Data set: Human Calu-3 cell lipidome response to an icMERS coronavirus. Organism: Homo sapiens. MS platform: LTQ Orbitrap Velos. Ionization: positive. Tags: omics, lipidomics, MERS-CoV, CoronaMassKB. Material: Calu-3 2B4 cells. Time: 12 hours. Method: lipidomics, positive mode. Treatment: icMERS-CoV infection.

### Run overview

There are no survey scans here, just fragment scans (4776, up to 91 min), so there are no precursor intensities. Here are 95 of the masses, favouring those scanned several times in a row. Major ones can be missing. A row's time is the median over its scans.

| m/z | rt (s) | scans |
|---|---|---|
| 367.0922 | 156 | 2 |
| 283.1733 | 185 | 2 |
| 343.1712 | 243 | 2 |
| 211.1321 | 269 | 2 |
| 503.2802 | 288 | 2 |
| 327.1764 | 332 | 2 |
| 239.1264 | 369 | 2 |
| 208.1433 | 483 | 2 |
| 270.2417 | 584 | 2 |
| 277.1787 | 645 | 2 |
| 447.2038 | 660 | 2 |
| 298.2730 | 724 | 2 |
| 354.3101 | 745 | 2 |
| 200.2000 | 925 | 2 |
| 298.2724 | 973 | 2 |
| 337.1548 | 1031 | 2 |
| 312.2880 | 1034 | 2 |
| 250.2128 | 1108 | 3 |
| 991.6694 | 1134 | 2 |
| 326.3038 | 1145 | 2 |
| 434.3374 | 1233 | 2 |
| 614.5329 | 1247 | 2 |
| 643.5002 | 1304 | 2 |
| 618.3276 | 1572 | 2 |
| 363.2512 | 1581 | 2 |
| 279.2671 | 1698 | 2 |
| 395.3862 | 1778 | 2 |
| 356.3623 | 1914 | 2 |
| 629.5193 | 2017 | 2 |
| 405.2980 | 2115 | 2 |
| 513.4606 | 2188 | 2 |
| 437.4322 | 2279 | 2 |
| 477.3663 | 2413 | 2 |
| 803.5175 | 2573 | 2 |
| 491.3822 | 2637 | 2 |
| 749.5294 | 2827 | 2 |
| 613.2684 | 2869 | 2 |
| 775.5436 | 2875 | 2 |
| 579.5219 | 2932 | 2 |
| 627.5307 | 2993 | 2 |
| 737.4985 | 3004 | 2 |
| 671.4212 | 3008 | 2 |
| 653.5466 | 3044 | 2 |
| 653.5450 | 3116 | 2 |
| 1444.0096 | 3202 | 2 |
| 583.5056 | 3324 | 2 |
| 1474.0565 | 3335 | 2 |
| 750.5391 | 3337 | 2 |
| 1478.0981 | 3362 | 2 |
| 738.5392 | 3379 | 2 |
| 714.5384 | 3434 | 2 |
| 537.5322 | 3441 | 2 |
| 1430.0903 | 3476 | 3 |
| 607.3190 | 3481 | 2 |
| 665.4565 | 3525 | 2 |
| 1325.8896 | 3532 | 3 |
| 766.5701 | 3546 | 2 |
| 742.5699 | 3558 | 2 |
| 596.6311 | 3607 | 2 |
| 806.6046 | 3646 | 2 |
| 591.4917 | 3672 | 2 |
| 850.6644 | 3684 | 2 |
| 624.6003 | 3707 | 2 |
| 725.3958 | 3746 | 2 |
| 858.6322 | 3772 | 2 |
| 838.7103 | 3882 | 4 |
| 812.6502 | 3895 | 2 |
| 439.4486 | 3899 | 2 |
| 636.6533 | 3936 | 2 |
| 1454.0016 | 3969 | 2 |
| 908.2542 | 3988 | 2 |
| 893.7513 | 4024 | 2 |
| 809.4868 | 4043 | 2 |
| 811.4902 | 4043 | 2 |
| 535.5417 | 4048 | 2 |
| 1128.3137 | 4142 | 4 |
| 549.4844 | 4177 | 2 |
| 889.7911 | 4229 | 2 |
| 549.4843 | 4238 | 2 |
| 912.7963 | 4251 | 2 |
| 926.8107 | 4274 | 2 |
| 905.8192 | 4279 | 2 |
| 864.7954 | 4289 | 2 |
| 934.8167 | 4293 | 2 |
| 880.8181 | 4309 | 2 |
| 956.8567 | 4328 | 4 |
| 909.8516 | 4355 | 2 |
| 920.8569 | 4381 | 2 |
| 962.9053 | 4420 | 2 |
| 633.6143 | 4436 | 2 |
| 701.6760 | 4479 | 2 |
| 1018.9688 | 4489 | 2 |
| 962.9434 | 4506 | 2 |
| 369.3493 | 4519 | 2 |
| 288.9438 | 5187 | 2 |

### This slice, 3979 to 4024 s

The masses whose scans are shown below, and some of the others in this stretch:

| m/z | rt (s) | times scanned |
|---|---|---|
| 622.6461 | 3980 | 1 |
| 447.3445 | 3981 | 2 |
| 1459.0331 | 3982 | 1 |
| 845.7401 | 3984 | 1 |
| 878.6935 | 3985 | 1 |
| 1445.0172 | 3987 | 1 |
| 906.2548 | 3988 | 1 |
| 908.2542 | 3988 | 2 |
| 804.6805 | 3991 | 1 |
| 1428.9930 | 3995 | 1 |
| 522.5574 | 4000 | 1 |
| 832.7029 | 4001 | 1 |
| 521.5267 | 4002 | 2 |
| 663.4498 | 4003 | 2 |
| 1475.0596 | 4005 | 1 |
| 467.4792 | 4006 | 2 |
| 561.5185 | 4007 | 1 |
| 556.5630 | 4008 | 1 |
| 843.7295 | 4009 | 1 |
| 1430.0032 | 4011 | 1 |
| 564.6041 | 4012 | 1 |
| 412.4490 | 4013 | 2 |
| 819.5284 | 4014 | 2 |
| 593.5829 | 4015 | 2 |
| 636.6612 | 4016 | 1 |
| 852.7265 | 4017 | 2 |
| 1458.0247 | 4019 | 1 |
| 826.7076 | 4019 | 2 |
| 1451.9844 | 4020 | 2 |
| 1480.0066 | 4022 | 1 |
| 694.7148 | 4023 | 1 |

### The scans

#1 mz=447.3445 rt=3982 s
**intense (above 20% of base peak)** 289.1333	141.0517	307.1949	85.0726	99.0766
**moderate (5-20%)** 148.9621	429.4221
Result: Tentative composition C28H47O4+. This scan alone may not settle the call. Much of the strong signal is not assigned to this ion.

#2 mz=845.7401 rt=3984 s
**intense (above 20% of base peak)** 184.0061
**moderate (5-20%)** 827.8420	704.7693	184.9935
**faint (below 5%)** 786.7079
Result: Tentative composition C49H102N2O6P+. This scan alone may not settle the call.

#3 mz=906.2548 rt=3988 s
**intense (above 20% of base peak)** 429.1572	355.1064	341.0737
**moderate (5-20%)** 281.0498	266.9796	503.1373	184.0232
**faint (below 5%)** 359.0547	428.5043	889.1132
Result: Reads as siloxane background ion. This scan alone may not settle the call. (p = 0.93)

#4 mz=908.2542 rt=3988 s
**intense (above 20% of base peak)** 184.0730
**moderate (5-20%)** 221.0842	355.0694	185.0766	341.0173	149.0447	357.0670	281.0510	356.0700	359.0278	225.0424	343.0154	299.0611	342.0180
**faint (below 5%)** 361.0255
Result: Reads as siloxane background ion. This scan alone may not settle the call. (p = 0.93)

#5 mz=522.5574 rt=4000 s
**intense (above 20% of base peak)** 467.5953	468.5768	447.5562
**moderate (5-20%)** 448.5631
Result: Reads as inorganic or metal-containing ion. This scan alone may not settle the call. (p = 0.57)

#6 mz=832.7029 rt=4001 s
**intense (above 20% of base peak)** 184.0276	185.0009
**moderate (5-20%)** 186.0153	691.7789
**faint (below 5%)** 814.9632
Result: Tentative composition C48H97NO7P+. What was isolated is the M+2 isotope of that ion. (p = 0.61)

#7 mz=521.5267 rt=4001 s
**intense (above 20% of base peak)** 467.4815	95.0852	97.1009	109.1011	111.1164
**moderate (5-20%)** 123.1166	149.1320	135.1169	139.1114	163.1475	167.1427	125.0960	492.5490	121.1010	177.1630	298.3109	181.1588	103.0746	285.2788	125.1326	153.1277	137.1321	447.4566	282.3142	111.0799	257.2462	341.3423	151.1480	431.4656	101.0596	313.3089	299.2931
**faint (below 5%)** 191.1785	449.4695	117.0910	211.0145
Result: Tentative composition C35H69O2+. This ion alone may not settle the call. (p = 0.50).
Peak assignments:
95.0852: C7H11+
97.1009: C7H13+
101.0596: C5H9O2+
103.0746: C5H11O2+
109.1011: C8H13+
111.0799: C7H11O+
111.1164: C8H15+
117.0910: C6H13O2+
121.1010: C9H13+
123.1166: C9H15+
125.0960: C8H13O+
125.1326: C9H17+
135.1169: C10H15+
137.1321: C10H17+
139.1114: C9H15O+
149.1320: C11H17+
151.1480: C11H19+
153.1277: C10H17O+
163.1475: C12H19+
167.1427: C11H19O+
177.1630: C13H21+
181.1588: C12H21O+
191.1785: C14H23+
257.2462: C16H33O2+
285.2788: C18H37O2+
299.2931: C19H39O2+
313.3089: C20H41O2+
341.3423: C22H45O2+ (C13H24 lost)
447.4566: C31H59O+ (C4H10O lost)
449.4695: C31H61O+ (C4H8O lost)
467.4815: C31H63O2+ (C4H6 lost)

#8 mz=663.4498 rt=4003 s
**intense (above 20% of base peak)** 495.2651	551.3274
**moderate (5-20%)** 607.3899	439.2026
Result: Likely Tris(2,4-di-tert-butylphenyl)phosphate, CC(C)(C)c1ccc(OP(=O)(Oc2ccc(C(C)(C)C)cc2C(C)(C)C)Oc2ccc(C(C)(C)C)cc2C(C)(C)C)c(C(C)(C)C)c1 or a close isomer (C42H63O4P, [M+H]+). (p = 0.75).
Ranked candidates for C42H63O4P [M+H]+:
Tris(2,4-di-tert-butylphenyl)phosphate, CC(C)(C)c1ccc(OP(=O)(Oc2ccc(C(C)(C)C)cc2C(C)(C)C)Oc2ccc(C(C)(C)C)cc2C(C)(C)C)c(C(C)(C)C)c1: 40%
tris(3,5-ditert-butylphenyl) phosphate, CC(C)(C)c1cc(OP(=O)(Oc2cc(C(C)(C)C)cc(C(C)(C)C)c2)Oc2cc(C(C)(C)C)cc(C(C)(C)C)c2)cc(C(C)(C)C)c1: 4%
other: 56%
Peak assignments:
439.2026: C26H32O4P+
495.2651: C30H40O4P+ (C12H24 lost)
551.3274: C34H48O4P+ (C8H16 lost)
607.3899: C38H56O4P+ (C4H8 lost)

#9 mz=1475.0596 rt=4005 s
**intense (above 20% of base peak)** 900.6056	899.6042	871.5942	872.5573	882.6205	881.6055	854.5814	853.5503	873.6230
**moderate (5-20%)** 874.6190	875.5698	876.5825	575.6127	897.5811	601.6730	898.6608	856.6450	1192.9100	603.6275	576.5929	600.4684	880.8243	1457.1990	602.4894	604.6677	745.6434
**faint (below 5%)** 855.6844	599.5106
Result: Tentative composition C81H154NO17P2+. Much of the strong signal is not assigned to this ion.

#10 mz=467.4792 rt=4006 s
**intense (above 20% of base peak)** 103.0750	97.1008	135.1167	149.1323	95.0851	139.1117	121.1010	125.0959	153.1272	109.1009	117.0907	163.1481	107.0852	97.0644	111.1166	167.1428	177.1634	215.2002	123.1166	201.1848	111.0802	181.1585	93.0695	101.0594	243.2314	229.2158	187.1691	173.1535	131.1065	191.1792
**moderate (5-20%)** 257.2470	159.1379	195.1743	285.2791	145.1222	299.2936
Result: Likely formula C31H62O2 ([M+H]+, ion C31H63O2+). (p = 0.76). Likely class: Fatty Acyls.
Ranked candidates for C31H62O2 [M+H]+:
Methyl triacontanoate, CCCCCCCCCCCCCCCCCCCCCCCCCCCCCC(=O)OC: 12%
other: 88%
Peak assignments:
93.0695: C7H9+
95.0851: C7H11+
97.0644: C6H9O+
97.1008: C7H13+
101.0594: C5H9O2+
103.0750: C5H11O2+
107.0852: C8H11+
109.1009: C8H13+
111.0802: C7H11O+
111.1166: C8H15+
117.0907: C6H13O2+
121.1010: C9H13+
123.1166: C9H15+
125.0959: C8H13O+
131.1065: C7H15O2+
135.1167: C10H15+
139.1117: C9H15O+
145.1222: C8H17O2+
149.1323: C11H17+
153.1272: C10H17O+
159.1379: C9H19O2+
163.1481: C12H19+
167.1428: C11H19O+
173.1535: C10H21O2+
177.1634: C13H21+
181.1585: C12H21O+
187.1691: C11H23O2+
191.1792: C14H23+
195.1743: C13H23O+
201.1848: C12H25O2+
215.2002: C13H27O2+
229.2158: C14H29O2+
243.2314: C15H31O2+
257.2470: C16H33O2+
285.2791: C18H37O2+ (C13H26 lost)
299.2936: C19H39O2+ (C12H24 lost)

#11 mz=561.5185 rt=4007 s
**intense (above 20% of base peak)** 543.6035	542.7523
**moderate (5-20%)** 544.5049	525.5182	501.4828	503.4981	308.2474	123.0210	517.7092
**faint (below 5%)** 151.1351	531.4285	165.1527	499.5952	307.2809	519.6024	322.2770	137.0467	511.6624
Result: Tentative composition C35H70NaO3+. This ion alone may not settle the call.

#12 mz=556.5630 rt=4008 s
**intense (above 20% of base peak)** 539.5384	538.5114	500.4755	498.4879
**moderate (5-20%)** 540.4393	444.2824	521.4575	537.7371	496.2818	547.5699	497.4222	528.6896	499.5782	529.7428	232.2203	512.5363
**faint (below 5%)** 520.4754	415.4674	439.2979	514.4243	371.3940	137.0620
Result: Tentative composition C35H74NO3+.

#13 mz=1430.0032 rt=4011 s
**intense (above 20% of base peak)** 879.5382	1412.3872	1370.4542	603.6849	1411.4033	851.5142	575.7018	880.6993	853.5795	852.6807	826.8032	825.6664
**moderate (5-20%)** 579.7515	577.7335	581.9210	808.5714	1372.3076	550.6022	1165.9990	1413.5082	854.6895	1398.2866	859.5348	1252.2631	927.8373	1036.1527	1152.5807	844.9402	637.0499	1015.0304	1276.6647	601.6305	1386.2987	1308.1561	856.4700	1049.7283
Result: Tentative composition C79H147O17P2+. This ion alone may not settle the call. Much of the strong signal is not assigned to this ion.

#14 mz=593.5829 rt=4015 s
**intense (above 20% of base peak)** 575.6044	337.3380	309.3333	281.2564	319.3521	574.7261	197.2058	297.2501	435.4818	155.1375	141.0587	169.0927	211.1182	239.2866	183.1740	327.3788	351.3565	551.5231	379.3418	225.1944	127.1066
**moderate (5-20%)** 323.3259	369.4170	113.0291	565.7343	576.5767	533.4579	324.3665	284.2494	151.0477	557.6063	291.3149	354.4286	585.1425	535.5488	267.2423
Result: Tentative composition C39H77O3+. This scan alone may not settle the call.

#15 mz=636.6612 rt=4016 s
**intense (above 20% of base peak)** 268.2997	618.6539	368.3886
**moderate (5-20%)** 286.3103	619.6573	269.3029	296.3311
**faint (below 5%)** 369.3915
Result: Tentatively N-[(2S,3R)-3-hydroxyoctadecan-2-yl]tetracosanamide, CCCCCCCCCCCCCCCCCCCCCCCC(=O)NC(C)C(O)CCCCCCCCCCCCCCC or a related isomer (C42H85NO2, [M+H]+). (p = 0.52).
Peak assignments:
268.2997: C18H38N+
286.3103: C18H40NO+
296.3311: C20H42N+
368.3886: C24H50NO+
618.6539: C42H84NO+ (H2O lost)

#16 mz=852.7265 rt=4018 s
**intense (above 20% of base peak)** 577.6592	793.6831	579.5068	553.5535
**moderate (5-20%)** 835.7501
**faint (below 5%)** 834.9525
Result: The ion is C51H98NO8+. This scan alone may not settle the call.

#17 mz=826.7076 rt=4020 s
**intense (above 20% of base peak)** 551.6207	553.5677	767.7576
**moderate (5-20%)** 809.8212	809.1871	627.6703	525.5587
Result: The ion is C49H96NO8+. This scan alone may not settle the call.

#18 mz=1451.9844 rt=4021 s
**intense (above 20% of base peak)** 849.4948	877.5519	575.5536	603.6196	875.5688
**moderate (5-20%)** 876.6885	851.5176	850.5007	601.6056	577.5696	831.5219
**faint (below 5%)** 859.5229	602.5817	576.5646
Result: Tentative composition C79H146NaO17P2+. This scan alone may not settle the call. Much of the strong signal is not assigned to this ion.

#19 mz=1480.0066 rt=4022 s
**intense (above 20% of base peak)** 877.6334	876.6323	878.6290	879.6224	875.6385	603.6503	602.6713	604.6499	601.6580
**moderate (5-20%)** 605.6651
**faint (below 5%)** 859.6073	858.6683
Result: Tentative composition C81H148NaO17P2+. What was isolated is the M+2 isotope of that ion.

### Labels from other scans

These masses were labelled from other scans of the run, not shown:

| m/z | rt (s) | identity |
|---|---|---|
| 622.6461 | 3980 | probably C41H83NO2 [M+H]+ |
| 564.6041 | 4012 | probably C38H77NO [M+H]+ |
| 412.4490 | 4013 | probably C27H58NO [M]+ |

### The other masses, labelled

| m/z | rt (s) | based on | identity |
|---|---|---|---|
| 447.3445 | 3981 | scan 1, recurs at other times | tentatively C28H47O4+ (the spectrum may be mixed) (perhaps background, or a peak's tail) |
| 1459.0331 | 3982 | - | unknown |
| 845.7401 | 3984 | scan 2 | tentatively C49H102N2O6P+ |
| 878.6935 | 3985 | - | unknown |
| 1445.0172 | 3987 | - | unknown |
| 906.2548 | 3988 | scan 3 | probably a siloxane background ion |
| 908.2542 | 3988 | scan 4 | probably a siloxane background ion |
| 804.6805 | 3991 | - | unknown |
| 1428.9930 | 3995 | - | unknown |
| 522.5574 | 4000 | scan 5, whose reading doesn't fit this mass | unknown |
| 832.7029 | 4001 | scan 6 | perhaps an isotope peak of C48H97NO7P+ |
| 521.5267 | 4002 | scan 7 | tentatively C35H69O2+ |
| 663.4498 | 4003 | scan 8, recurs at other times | likely Tris(2,4-di-tert-butylphenyl)phosphate or an isomer, C42H63O4P [M+H]+, usually a lab contaminant (perhaps background, or a peak's tail) |
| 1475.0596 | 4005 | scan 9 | tentatively C81H154NO17P2+ (the spectrum may be mixed) |
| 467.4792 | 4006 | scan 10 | probably C31H62O2 [M+H]+ |
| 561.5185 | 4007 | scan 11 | tentatively C35H70NaO3+ |
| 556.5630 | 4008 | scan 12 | tentatively C35H74NO3+ |
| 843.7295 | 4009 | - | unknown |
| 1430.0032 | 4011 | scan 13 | tentatively C79H147O17P2+ (the spectrum may be mixed) |
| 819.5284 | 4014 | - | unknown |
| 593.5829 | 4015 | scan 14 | tentatively C39H77O3+ |
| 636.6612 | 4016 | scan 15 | tentatively N-[(2S,3R)-3-hydroxyoctadecan-2-yl]tetracosanamide or an isomer, C42H85NO2 [M+H]+ |
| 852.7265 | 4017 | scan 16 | probably C51H98NO8+ |
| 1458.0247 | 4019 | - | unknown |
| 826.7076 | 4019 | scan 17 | probably C49H96NO8+ |
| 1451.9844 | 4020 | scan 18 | tentatively C79H146NaO17P2+ (the spectrum may be mixed) |
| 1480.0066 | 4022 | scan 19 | perhaps an isotope peak of C81H148NaO17P2+ |
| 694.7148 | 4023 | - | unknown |